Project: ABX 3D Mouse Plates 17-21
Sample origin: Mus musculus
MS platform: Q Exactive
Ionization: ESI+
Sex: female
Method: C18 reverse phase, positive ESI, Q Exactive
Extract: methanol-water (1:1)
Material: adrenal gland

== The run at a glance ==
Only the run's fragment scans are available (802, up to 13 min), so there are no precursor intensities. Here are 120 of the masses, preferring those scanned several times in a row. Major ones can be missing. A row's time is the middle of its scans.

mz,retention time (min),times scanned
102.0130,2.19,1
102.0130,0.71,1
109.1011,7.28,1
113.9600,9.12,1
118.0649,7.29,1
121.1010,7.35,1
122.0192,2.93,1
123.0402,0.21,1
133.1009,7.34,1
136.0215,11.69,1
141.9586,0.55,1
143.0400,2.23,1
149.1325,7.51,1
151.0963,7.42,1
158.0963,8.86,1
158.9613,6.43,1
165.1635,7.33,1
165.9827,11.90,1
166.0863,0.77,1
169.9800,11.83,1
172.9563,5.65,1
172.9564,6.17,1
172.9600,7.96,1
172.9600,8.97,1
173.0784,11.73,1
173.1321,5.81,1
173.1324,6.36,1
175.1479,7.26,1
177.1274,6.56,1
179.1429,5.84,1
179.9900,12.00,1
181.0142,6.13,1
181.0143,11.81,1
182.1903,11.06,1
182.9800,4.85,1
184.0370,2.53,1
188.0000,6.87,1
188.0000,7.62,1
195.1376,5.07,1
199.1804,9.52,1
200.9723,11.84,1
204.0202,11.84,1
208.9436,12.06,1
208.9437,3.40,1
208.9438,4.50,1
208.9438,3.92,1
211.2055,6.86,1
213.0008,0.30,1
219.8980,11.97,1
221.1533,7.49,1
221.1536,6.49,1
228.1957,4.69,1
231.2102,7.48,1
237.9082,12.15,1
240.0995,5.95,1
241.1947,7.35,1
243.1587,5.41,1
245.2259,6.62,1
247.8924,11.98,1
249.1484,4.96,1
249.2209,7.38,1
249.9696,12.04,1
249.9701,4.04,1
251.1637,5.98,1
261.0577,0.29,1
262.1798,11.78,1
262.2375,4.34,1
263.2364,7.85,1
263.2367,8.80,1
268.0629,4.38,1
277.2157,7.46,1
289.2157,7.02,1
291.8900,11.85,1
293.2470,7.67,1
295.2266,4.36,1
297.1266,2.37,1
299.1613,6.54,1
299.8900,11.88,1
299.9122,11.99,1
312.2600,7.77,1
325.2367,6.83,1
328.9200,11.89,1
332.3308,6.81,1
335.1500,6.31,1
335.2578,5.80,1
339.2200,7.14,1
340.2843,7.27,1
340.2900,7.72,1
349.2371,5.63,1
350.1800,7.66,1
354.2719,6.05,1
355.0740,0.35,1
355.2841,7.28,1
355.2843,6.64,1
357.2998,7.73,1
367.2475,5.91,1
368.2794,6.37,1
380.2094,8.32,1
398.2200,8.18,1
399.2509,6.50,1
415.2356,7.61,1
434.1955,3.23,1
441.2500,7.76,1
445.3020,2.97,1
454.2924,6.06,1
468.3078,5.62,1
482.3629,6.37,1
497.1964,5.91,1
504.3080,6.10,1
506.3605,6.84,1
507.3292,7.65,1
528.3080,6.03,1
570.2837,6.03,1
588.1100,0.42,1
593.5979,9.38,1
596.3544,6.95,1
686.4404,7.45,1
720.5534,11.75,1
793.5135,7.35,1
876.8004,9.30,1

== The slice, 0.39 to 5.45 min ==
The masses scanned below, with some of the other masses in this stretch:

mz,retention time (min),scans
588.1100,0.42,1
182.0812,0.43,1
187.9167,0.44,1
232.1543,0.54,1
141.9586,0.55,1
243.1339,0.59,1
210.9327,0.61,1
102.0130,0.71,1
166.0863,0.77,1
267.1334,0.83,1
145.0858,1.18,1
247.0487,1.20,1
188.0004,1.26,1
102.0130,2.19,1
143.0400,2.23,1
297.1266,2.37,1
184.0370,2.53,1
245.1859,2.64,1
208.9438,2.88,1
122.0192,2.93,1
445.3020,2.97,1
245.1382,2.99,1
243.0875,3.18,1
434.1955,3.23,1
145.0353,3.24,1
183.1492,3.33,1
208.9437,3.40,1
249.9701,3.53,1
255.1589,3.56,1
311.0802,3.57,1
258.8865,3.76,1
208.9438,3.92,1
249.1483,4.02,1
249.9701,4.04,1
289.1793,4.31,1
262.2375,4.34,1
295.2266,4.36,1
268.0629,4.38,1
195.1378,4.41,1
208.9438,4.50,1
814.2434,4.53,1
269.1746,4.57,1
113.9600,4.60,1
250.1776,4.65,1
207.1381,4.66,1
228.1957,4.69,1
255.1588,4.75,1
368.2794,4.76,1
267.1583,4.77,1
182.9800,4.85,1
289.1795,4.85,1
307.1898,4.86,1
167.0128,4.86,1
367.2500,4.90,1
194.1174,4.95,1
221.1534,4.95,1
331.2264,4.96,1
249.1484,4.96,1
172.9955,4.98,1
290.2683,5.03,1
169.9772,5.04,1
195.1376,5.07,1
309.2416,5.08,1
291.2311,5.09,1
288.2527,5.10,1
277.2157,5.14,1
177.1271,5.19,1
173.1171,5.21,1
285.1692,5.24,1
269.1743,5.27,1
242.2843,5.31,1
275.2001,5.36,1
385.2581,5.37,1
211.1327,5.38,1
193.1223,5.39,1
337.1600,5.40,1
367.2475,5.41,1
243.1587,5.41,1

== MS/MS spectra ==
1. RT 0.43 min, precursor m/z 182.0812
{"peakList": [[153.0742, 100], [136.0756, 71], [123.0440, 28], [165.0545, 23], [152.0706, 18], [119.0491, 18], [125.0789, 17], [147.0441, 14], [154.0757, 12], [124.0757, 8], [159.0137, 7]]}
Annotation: Ion formula C9H12NO3+; adduct and structure open. (p = 1.00).
Fragment ions: 165.0545 C9H9O3+ (loss of NH3); 152.0706 C8H10NO2+ (loss of CH2O); 147.0441 C9H7O2+ (loss of H2O + NH3); 136.0756 C8H10NO+ (loss of CH2O2); 124.0757 C7H10NO+ (loss of C2H2O2); 123.0440 C7H7O2+ (loss of C2H5NO); 119.0491 C8H7O+ (loss of CH5NO2)

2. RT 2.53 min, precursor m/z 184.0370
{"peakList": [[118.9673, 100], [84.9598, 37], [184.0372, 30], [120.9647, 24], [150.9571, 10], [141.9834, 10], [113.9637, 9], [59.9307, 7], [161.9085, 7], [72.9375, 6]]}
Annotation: Likely inorganic or metal-containing ion. (p = 0.80)

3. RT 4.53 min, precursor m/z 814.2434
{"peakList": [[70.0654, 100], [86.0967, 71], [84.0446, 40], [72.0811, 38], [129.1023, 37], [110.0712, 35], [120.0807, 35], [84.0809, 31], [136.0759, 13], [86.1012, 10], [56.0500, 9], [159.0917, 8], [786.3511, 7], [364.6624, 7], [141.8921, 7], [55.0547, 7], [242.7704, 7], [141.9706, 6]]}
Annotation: By mass alone: 159.0917 C10H11N2+, 136.0759 C8H10NO+, 129.1023 C6H13N2O+, 120.0807 C8H10N+, 110.0712 C5H8N3+, 86.0967 C5H12N+, 84.0809 C5H10N+, 84.0446 C4H6NO+, 72.0811 C4H10N+, 70.0654 C4H8N+, 56.0500 C3H6N+, 55.0547 C4H7+.

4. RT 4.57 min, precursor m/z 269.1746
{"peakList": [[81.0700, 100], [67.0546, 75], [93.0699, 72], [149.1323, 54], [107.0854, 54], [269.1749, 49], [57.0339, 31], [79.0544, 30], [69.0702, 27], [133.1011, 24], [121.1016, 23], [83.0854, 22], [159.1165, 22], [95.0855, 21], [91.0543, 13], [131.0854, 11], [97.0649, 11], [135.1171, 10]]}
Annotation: Ion formula C15H25O4+; adduct and structure open. (p = 1.00).
Fragment ions: 269.1749 C15H25O4+ (precursor); 159.1165 C12H15+; 149.1323 C11H17+; 135.1171 C10H15+; 133.1011 C10H13+; 131.0854 C10H11+; 121.1016 C9H13+; 107.0854 C8H11+; 97.0649 C6H9O+; 95.0855 C7H11+; 93.0699 C7H9+; 91.0543 C7H7+; 83.0854 C6H11+; 81.0700 C6H9+; 79.0544 C6H7+; 69.0702 C5H9+; 67.0546 C5H7+; 57.0339 C3H5O+

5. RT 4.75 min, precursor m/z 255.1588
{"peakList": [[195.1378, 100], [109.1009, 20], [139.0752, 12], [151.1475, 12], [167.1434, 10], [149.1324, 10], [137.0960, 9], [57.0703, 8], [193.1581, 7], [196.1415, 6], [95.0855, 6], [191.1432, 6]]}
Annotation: C14H23O4+; most likely C14H22O4 as [M+H]+. No structure assigned. (p = 0.90).
Fragment ions: 195.1378 C12H19O2+ (loss of C2H4O2); 193.1581 C13H21O+ (loss of CH2O3); 191.1432 C13H19O+ (loss of CH2O2 + H2O); 167.1434 C11H19O+ (loss of C3H4O3); 151.1475 C11H19+; 149.1324 C11H17+; 139.0752 C8H11O2+; 137.0960 C9H13O+; 109.1009 C8H13+; 95.0855 C7H11+; 57.0703 C4H9+

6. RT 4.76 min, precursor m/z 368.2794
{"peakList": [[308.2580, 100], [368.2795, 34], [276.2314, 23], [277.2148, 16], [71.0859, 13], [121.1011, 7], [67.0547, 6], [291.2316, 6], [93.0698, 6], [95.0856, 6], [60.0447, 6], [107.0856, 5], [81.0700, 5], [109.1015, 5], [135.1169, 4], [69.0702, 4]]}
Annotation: Ion formula C21H38NO4+; adduct and structure open. (p = 1.00).
Fragment ions: 368.2795 C21H38NO4+ (precursor); 308.2580 C19H34NO2+ (loss of C2H4O2); 291.2316 C19H31O2+ (loss of C2H7NO2); 276.2314 C18H30NO+ (loss of C3H8O3); 135.1169 C10H15+; 121.1011 C9H13+; 109.1015 C8H13+; 107.0856 C8H11+; 95.0856 C7H11+; 93.0698 C7H9+; 81.0700 C6H9+; 71.0859 C5H11+; 69.0702 C5H9+; 67.0547 C5H7+; 60.0447 C2H6NO+

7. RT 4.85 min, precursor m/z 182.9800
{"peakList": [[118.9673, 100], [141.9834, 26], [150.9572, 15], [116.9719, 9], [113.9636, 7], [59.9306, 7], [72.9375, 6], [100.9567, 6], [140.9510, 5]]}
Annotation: Likely inorganic or metal-containing ion. (p = 0.80)

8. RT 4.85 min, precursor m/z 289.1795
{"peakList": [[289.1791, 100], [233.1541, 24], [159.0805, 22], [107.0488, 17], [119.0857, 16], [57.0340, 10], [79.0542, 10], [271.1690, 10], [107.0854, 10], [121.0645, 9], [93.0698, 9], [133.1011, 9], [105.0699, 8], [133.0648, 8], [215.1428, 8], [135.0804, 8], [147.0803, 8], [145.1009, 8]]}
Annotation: Ion formula C18H25O3+; adduct and structure open. (p = 0.99).
Fragment ions: 289.1791 C18H25O3+ (precursor); 271.1690 C18H23O2+ (loss of H2O); 233.1541 C15H21O2+ (loss of C3H4O); 215.1428 C15H19O+ (loss of C3H6O2); 159.0805 C11H11O+; 147.0803 C10H11O+; 145.1009 C11H13+; 135.0804 C9H11O+; 133.1011 C10H13+; 133.0648 C9H9O+; 121.0645 C8H9O+; 119.0857 C9H11+; 107.0854 C8H11+; 107.0488 C7H7O+; 105.0699 C8H9+; 93.0698 C7H9+; 79.0542 C6H7+; 57.0340 C3H5O+

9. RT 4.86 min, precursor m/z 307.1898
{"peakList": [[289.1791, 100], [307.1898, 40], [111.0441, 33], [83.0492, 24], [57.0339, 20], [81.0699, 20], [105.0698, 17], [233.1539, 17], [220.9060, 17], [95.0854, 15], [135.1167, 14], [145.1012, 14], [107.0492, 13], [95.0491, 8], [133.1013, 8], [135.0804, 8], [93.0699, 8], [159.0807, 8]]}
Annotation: A weak lead: FA 18:5;O2, C18H26O4, [M+H]+. (p = 0.51).
Fragment ions: 307.1898 C18H27O4+ (precursor); 289.1791 C18H25O3+ (loss of H2O); 233.1539 C15H21O2+ (loss of C3H6O2); 159.0807 C11H11O+; 145.1012 C11H13+; 135.1167 C10H15+; 135.0804 C9H11O+; 133.1013 C10H13+; 111.0441 C6H7O2+; 107.0492 C7H7O+; 105.0698 C8H9+; 95.0854 C7H11+; 95.0491 C6H7O+; 93.0699 C7H9+; 83.0492 C5H7O+; 81.0699 C6H9+; 57.0339 C3H5O+

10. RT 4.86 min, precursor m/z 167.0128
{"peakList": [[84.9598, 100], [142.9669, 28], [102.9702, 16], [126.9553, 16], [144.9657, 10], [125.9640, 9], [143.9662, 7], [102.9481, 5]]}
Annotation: Likely inorganic or metal-containing ion. (p = 0.80)

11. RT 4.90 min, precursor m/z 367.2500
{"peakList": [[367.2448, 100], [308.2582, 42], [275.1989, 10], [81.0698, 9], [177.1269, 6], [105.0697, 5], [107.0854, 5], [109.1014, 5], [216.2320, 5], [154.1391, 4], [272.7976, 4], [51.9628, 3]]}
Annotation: By mass alone: 109.1014 C8H13+, 107.0854 C8H11+, 105.0697 C8H9+, 81.0698 C6H9+.

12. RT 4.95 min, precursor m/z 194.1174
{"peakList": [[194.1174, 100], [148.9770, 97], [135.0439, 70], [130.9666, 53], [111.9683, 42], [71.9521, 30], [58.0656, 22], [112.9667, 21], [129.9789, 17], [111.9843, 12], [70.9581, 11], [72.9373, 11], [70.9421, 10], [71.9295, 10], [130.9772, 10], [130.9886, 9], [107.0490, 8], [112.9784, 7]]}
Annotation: Ion formula C11H16NO2+; adduct and structure open. Some main peaks are unassigned, so the spectrum may be mixed.

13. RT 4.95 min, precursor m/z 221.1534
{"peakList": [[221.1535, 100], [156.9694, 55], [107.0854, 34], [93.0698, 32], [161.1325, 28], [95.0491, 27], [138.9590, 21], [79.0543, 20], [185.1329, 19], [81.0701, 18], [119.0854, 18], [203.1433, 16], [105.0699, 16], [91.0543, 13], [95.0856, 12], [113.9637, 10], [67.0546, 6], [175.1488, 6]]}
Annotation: Ion formula C14H21O2+; adduct and structure open. (p = 1.00).
Fragment ions: 221.1535 C14H21O2+ (precursor); 203.1433 C14H19O+ (loss of H2O); 185.1329 C14H17+ (loss of 2 H2O); 175.1488 C13H19+ (loss of CH2O2); 161.1325 C12H17+ (loss of C2H4O2); 119.0854 C9H11+; 107.0854 C8H11+; 105.0699 C8H9+; 95.0856 C7H11+; 95.0491 C6H7O+; 93.0698 C7H9+; 91.0543 C7H7+; 81.0701 C6H9+; 79.0543 C6H7+; 67.0546 C5H7+

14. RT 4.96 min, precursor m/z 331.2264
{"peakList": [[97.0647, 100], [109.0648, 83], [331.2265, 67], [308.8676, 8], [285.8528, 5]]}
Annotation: Tentatively 21-hydroxyprogesterone64-85-7, CC12CCC(=O)C=C1CCC1C2CCC2(C)C(C(=O)CO)CCC12 (C21H30O3, [M+H]+). (p = 0.52). Class: Steroids and steroid derivatives.
Possible structures for C21H30O3 [M+H]+ (probability): 21-hydroxyprogesterone64-85-7, CC12CCC(=O)C=C1CCC1C2CCC2(C)C(C(=O)CO)CCC12: 52%; 16alpha-hydroxyprogesterone, CC(=O)C1C(O)CC2C3CCC4=CC(=O)CCC4(C)C3CCC21C: 15%; hydroxyprogesterone, CC(=O)C1(O)CCC2C3CCC4=CC(=O)CCC4(C)C3CCC21C: 7%; CC12CCC(=O)C=C1CCC1C2CCC2(C)C1CCC21OC1(C)O: 6%; CCC12CCC3C(CCC4=CC(=O)CCC43C)C1CCC2C(=O)O: 4%; not listed: 16%
Fragment ions: 331.2265 C21H31O3+ (precursor); 109.0648 C7H9O+; 97.0647 C6H9O+

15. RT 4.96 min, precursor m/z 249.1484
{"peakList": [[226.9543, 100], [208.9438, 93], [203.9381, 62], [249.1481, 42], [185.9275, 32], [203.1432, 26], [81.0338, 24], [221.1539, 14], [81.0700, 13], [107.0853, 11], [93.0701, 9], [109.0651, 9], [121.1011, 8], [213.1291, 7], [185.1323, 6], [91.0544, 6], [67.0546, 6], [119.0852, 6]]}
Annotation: Ion formula C15H21O3+; adduct and structure open. This scan alone may not settle the call. Some main peaks are unassigned, so the spectrum may be mixed.

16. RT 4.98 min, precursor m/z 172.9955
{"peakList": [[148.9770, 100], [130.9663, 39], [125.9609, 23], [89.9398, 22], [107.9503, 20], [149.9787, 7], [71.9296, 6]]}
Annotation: Likely inorganic or metal-containing ion. (p = 0.80)

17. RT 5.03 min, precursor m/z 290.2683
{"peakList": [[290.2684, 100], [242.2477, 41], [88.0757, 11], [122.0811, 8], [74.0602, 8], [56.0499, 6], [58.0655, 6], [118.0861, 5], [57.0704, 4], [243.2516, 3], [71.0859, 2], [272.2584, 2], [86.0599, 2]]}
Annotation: Ion formula C16H36NO3+; adduct and structure open. (p = 0.99). Class: Organonitrogen compounds.
Fragment ions: 290.2684 C16H36NO3+ (precursor); 272.2584 C16H34NO2+ (loss of H2O); 242.2477 C15H32NO+ (loss of CH4O2); 122.0811 C4H12NO3+; 118.0861 C5H12NO2+; 88.0757 C4H10NO+; 86.0599 C4H8NO+; 74.0602 C3H8NO+; 71.0859 C5H11+; 58.0655 C3H8N+; 57.0704 C4H9+; 56.0499 C3H6N+

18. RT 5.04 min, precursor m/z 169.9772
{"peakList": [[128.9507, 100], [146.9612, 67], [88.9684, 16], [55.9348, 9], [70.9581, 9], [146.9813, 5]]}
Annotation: Likely inorganic or metal-containing ion. (p = 0.80)

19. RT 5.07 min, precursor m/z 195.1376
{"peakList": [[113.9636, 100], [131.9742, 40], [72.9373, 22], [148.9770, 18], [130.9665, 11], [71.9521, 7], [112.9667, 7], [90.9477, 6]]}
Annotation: C12H19O2+; most likely C12H18O2 as [M+H]+. No structure assigned. Some main peaks are unassigned, so the spectrum may be mixed.

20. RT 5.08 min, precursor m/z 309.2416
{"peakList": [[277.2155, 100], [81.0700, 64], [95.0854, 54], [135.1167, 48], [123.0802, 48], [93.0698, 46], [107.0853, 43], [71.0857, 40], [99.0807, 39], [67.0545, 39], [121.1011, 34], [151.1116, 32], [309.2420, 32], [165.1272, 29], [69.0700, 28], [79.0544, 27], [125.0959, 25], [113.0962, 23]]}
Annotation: Probably FA 18:3;O methyl ester, C19H32O3, as [M+H]+. (p = 0.73).
Fragment ions: 309.2420 C19H33O3+ (precursor); 277.2155 C18H29O2+ (loss of CH4O); 165.1272 C11H17O+; 151.1116 C10H15O+; 135.1167 C10H15+; 125.0959 C8H13O+; 123.0802 C8H11O+; 121.1011 C9H13+; 113.0962 C7H13O+; 107.0853 C8H11+; 99.0807 C6H11O+; 95.0854 C7H11+; 93.0698 C7H9+; 81.0700 C6H9+; 79.0544 C6H7+; 71.0857 C5H11+; 69.0700 C5H9+; 67.0545 C5H7+

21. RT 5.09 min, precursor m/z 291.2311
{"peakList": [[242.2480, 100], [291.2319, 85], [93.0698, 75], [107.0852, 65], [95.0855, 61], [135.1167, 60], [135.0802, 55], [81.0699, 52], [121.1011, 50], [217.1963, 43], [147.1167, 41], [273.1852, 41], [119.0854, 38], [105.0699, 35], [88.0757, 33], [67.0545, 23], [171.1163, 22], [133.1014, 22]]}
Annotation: Ion formula C19H31O2+; adduct and structure open. (p = 0.99).
Fragment ions: 291.2319 C19H31O2+ (precursor); 147.1167 C11H15+; 135.1167 C10H15+; 135.0802 C9H11O+; 133.1014 C10H13+; 121.1011 C9H13+; 119.0854 C9H11+; 107.0852 C8H11+; 105.0699 C8H9+; 95.0855 C7H11+; 93.0698 C7H9+; 81.0699 C6H9+; 67.0545 C5H7+

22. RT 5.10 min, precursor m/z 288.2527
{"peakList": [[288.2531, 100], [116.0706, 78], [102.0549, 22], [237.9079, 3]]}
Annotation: [M+H]+ of C16H33NO3; probably 2-(dodecylamino)-3-hydroxybutanoic acid, CCCCCCCCCCCCNC(C(=O)O)C(C)O or a near isomer. (p = 0.78).
Possible structures for C16H33NO3 [M+H]+ (probability): 2-(dodecylamino)-3-hydroxybutanoic acid, CCCCCCCCCCCCNC(C(=O)O)C(C)O: 34%; 3-[2-hydroxydodecyl(methyl)amino]propanoic acid, CCCCCCCCCCC(O)CN(C)CCC(=O)O: 6%; not listed: 60%
Fragment ions: 288.2531 C16H34NO3+ (precursor); 116.0706 C5H10NO2+; 102.0549 C4H8NO2+

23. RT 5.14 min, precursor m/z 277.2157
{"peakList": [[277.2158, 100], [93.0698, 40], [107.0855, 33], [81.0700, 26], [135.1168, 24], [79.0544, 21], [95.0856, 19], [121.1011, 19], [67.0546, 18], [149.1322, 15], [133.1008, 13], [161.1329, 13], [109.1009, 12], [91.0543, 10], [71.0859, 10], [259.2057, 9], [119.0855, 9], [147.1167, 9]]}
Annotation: Ion formula C18H29O2+; adduct and structure open. (p = 1.00).
Fragment ions: 277.2158 C18H29O2+ (precursor); 259.2057 C18H27O+ (loss of H2O); 161.1329 C12H17+; 149.1322 C11H17+; 147.1167 C11H15+; 135.1168 C10H15+; 133.1008 C10H13+; 121.1011 C9H13+; 119.0855 C9H11+; 109.1009 C8H13+; 107.0855 C8H11+; 95.0856 C7H11+; 93.0698 C7H9+; 91.0543 C7H7+; 81.0700 C6H9+; 79.0544 C6H7+; 71.0859 C5H11+; 67.0546 C5H7+

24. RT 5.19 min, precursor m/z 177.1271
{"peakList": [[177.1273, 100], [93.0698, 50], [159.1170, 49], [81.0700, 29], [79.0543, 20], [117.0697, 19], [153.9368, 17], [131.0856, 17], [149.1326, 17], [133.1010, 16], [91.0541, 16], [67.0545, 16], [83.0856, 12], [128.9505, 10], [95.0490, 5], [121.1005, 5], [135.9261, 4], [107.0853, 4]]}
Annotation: Ion formula C12H17O+; adduct and structure open. (p = 1.00).
Fragment ions: 177.1273 C12H17O+ (precursor); 159.1170 C12H15+ (loss of H2O); 149.1326 C11H17+ (loss of CO); 133.1010 C10H13+ (loss of C2H4O); 131.0856 C10H11+ (loss of C2H6O); 121.1005 C9H13+ (loss of C3H4O); 117.0697 C9H9+ (loss of C3H8O); 107.0853 C8H11+ (loss of C4H6O); 95.0490 C6H7O+ (loss of C6H10); 93.0698 C7H9+ (loss of C5H8O); 91.0541 C7H7+ (loss of C5H10O); 83.0856 C6H11+ (loss of C6H6O); 81.0700 C6H9+ (loss of C6H8O); 79.0543 C6H7+ (loss of C6H10O); 67.0545 C5H7+

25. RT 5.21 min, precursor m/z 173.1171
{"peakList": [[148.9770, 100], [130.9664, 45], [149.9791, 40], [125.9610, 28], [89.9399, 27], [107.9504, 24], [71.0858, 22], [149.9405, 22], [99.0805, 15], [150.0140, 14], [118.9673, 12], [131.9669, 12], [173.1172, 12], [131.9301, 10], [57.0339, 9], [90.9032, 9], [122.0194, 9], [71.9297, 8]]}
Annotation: Ion formula C9H17O3+; adduct and structure open. This scan alone may not settle the call. Some main peaks are unassigned, so the spectrum may be mixed.

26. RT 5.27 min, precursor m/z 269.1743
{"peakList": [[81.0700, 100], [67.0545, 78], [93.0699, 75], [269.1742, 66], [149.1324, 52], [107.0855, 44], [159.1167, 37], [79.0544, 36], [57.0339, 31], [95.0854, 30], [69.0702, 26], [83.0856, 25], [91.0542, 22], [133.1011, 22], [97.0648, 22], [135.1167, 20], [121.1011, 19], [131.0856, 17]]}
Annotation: Ion formula C15H25O4+; adduct and structure open. (p = 1.00).
Fragment ions: 269.1742 C15H25O4+ (precursor); 159.1167 C12H15+; 149.1324 C11H17+; 135.1167 C10H15+; 133.1011 C10H13+; 131.0856 C10H11+; 121.1011 C9H13+; 107.0855 C8H11+; 97.0648 C6H9O+; 95.0854 C7H11+; 93.0699 C7H9+; 91.0542 C7H7+; 83.0856 C6H11+; 81.0700 C6H9+; 79.0544 C6H7+; 69.0702 C5H9+; 67.0545 C5H7+; 57.0339 C3H5O+

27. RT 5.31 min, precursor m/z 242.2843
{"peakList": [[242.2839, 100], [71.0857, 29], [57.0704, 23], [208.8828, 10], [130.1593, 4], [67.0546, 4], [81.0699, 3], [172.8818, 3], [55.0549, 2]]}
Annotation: Ion formula C16H36N+; adduct and structure open. (p = 1.00). Class: Organonitrogen compounds.
Fragment ions: 242.2839 C16H36N+ (precursor); 130.1593 C8H20N+; 71.0857 C5H11+; 57.0704 C4H9+; 55.0549 C4H7+

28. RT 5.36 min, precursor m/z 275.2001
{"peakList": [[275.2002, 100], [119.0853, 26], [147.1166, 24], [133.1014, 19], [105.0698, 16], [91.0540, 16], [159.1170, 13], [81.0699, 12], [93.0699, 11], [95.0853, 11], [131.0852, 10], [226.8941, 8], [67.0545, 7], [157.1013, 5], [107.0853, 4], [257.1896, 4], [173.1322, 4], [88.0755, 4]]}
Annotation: Ion formula C18H27O2+; adduct and structure open. (p = 1.00). Class: Fatty Acyls.
Fragment ions: 275.2002 C18H27O2+ (precursor); 257.1896 C18H25O+ (loss of H2O); 173.1322 C13H17+; 159.1170 C12H15+; 157.1013 C12H13+; 147.1166 C11H15+; 133.1014 C10H13+; 131.0852 C10H11+; 119.0853 C9H11+; 107.0853 C8H11+; 105.0698 C8H9+; 95.0853 C7H11+; 93.0699 C7H9+; 91.0540 C7H7+; 81.0699 C6H9+; 67.0545 C5H7+

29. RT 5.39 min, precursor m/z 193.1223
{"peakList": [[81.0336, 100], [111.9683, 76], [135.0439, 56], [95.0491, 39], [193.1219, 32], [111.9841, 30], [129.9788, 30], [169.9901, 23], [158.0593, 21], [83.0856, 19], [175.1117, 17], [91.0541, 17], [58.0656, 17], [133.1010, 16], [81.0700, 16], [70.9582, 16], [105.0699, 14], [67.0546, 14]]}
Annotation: Ion formula C12H17O2+; adduct and structure open. (p = 0.98).
Possible structures for C12H18O3 [M+H-H2O]+ (probability): 2-furan-octanoic acid, O=C(O)CCCCCCCc1ccco1: 46%; Jasmonic acid, CCC=CCC1C(=O)CCC1CC(=O)O: 5%; not listed: 49%
Fragment ions: 193.1219 C12H17O2+ (precursor); 175.1117 C12H15O+ (loss of H2O); 135.0439 C8H7O2+ (loss of C4H10); 133.1010 C10H13+ (loss of C2H4O2); 105.0699 C8H9+ (loss of C4H8O2); 95.0491 C6H7O+ (loss of C6H10O); 91.0541 C7H7+; 83.0856 C6H11+; 81.0700 C6H9+; 81.0336 C5H5O+; 67.0546 C5H7+

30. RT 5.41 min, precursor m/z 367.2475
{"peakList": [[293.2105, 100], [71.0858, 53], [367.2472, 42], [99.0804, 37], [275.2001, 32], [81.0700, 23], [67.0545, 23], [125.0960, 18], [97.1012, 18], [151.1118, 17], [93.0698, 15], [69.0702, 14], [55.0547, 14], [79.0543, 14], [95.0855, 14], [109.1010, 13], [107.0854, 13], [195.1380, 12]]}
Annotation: Best ion formula, uncertain: C21H35O5+. (p = 0.85).
Fragment ions: 367.2472 C21H35O5+ (precursor); 293.2105 C18H29O3+ (loss of C3H6O2); 275.2001 C18H27O2+ (loss of C3H8O3); 195.1380 C12H19O2+; 151.1118 C10H15O+; 125.0960 C8H13O+; 109.1010 C8H13+; 107.0854 C8H11+; 99.0804 C6H11O+; 97.1012 C7H13+; 95.0855 C7H11+; 93.0698 C7H9+; 81.0700 C6H9+; 79.0543 C6H7+; 71.0858 C5H11+; 69.0702 C5H9+; 67.0545 C5H7+; 55.0547 C4H7+

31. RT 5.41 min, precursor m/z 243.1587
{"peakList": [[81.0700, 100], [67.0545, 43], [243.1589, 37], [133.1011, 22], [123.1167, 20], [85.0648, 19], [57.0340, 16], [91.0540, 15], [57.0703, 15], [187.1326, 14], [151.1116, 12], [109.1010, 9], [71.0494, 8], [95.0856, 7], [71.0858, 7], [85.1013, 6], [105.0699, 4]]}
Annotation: Ion formula C13H23O4+; adduct and structure open. (p = 1.00).
Possible structures for C13H22O4 [M+H]+ (probability): O=C(CCCCCCCC1CO1)OCC1CO1 (in silico): 8%; not listed: 92%
Fragment ions: 243.1589 C13H23O4+ (precursor); 187.1326 C10H19O3+ (loss of C3H4O); 151.1116 C10H15O+ (loss of C3H8O3); 133.1011 C10H13+; 123.1167 C9H15+; 109.1010 C8H13+; 105.0699 C8H9+; 95.0856 C7H11+; 91.0540 C7H7+; 85.1013 C6H13+; 85.0648 C5H9O+; 81.0700 C6H9+; 71.0858 C5H11+; 71.0494 C4H7O+; 67.0545 C5H7+; 57.0703 C4H9+; 57.0340 C3H5O+

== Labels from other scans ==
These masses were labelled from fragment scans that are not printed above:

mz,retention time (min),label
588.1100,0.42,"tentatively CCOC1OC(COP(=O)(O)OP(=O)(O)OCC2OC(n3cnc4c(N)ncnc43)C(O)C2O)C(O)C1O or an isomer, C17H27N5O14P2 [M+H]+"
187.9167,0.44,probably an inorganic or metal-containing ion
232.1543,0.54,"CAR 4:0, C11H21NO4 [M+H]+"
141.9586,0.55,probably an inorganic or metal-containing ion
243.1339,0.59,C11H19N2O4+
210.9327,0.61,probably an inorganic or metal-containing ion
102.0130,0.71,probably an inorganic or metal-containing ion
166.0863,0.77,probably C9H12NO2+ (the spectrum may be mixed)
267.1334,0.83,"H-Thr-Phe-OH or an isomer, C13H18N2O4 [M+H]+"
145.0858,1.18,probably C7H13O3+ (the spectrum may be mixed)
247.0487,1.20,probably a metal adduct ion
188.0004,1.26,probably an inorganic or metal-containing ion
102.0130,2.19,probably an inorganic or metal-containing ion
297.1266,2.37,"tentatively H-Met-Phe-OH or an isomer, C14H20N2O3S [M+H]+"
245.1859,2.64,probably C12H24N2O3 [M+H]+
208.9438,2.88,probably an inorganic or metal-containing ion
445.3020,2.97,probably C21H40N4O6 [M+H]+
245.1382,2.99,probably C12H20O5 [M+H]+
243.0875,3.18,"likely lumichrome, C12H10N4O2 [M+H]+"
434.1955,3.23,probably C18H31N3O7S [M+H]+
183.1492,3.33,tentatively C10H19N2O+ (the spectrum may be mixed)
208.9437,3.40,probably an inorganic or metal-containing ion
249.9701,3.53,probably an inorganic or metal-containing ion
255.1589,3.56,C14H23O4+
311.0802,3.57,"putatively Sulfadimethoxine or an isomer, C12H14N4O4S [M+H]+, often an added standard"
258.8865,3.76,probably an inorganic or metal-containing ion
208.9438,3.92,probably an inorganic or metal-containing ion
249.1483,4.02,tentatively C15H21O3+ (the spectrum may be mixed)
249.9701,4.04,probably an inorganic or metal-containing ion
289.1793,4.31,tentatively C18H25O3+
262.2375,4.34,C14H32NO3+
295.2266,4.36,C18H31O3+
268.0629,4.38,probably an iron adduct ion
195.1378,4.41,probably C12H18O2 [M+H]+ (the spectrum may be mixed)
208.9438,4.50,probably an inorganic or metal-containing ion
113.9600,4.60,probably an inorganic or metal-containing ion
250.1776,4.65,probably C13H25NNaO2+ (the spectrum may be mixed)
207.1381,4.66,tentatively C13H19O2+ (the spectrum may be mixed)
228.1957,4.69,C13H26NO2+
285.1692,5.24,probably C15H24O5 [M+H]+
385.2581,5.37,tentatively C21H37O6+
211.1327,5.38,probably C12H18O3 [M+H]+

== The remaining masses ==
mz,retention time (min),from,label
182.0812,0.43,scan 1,C9H12NO3+
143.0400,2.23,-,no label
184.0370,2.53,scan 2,probably an inorganic or metal-containing ion
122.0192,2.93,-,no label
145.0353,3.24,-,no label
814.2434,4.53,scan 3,no label
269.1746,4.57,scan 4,C15H25O4+
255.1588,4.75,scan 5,probably C14H22O4 [M+H]+
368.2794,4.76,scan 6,C21H38NO4+
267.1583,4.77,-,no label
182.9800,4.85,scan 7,probably an inorganic or metal-containing ion
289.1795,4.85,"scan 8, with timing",probably [M+H-H2O]+ of the molecule that gives 307.1898 (tentatively FA 18:5;O2)
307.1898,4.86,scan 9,"tentatively FA 18:5;O2, C18H26O4 [M+H]+"
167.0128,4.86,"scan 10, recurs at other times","probably an inorganic or metal-containing ion (perhaps background, or a peak's tail)"
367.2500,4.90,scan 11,no label
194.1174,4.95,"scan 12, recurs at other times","probably C11H16NO2+ (the spectrum may be mixed) (perhaps background, or a peak's tail)"
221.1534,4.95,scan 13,C14H21O2+
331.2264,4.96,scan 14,"tentatively 21-hydroxyprogesterone64-85-7, C21H30O3 [M+H]+"
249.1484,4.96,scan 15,probably C15H21O3+ (the spectrum may be mixed)
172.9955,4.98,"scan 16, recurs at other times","probably an inorganic or metal-containing ion (perhaps background, or a peak's tail)"
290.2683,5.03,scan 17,C16H36NO3+
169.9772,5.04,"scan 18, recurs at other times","probably an inorganic or metal-containing ion (perhaps background, or a peak's tail)"
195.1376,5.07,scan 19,probably C12H18O2 [M+H]+ (the spectrum may be mixed)
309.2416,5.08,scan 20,"likely FA 18:3;O methyl ester, C19H32O3 [M+H]+"
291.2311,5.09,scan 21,C19H31O2+
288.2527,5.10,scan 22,"likely 2-(dodecylamino)-3-hydroxybutanoic acid or an isomer, C16H33NO3 [M+H]+"
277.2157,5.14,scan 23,C18H29O2+
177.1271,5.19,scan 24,C12H17O+
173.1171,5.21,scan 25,probably C9H17O3+ (the spectrum may be mixed)
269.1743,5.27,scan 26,C15H25O4+
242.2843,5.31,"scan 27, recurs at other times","C16H36N+ (perhaps background, or a peak's tail)"
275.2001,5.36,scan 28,C18H27O2+
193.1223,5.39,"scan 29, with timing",probably [M+H-H2O]+ of the molecule that gives 211.1327 (C12H18O3)
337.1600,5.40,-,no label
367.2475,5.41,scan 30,tentatively C21H35O5+
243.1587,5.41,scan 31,C13H23O4+

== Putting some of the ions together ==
- At 4.86 min, 2 masses probably come from one molecule, tentatively FA 18:5;O2 (C18H26O4): 307.1898 [M+H]+ and 289.1795 [M+H-H2O]+.
- At 5.38 min, 2 masses probably come from one molecule, C12H18O3: 211.1327 [M+H]+ and 193.1223 [M+H-H2O]+.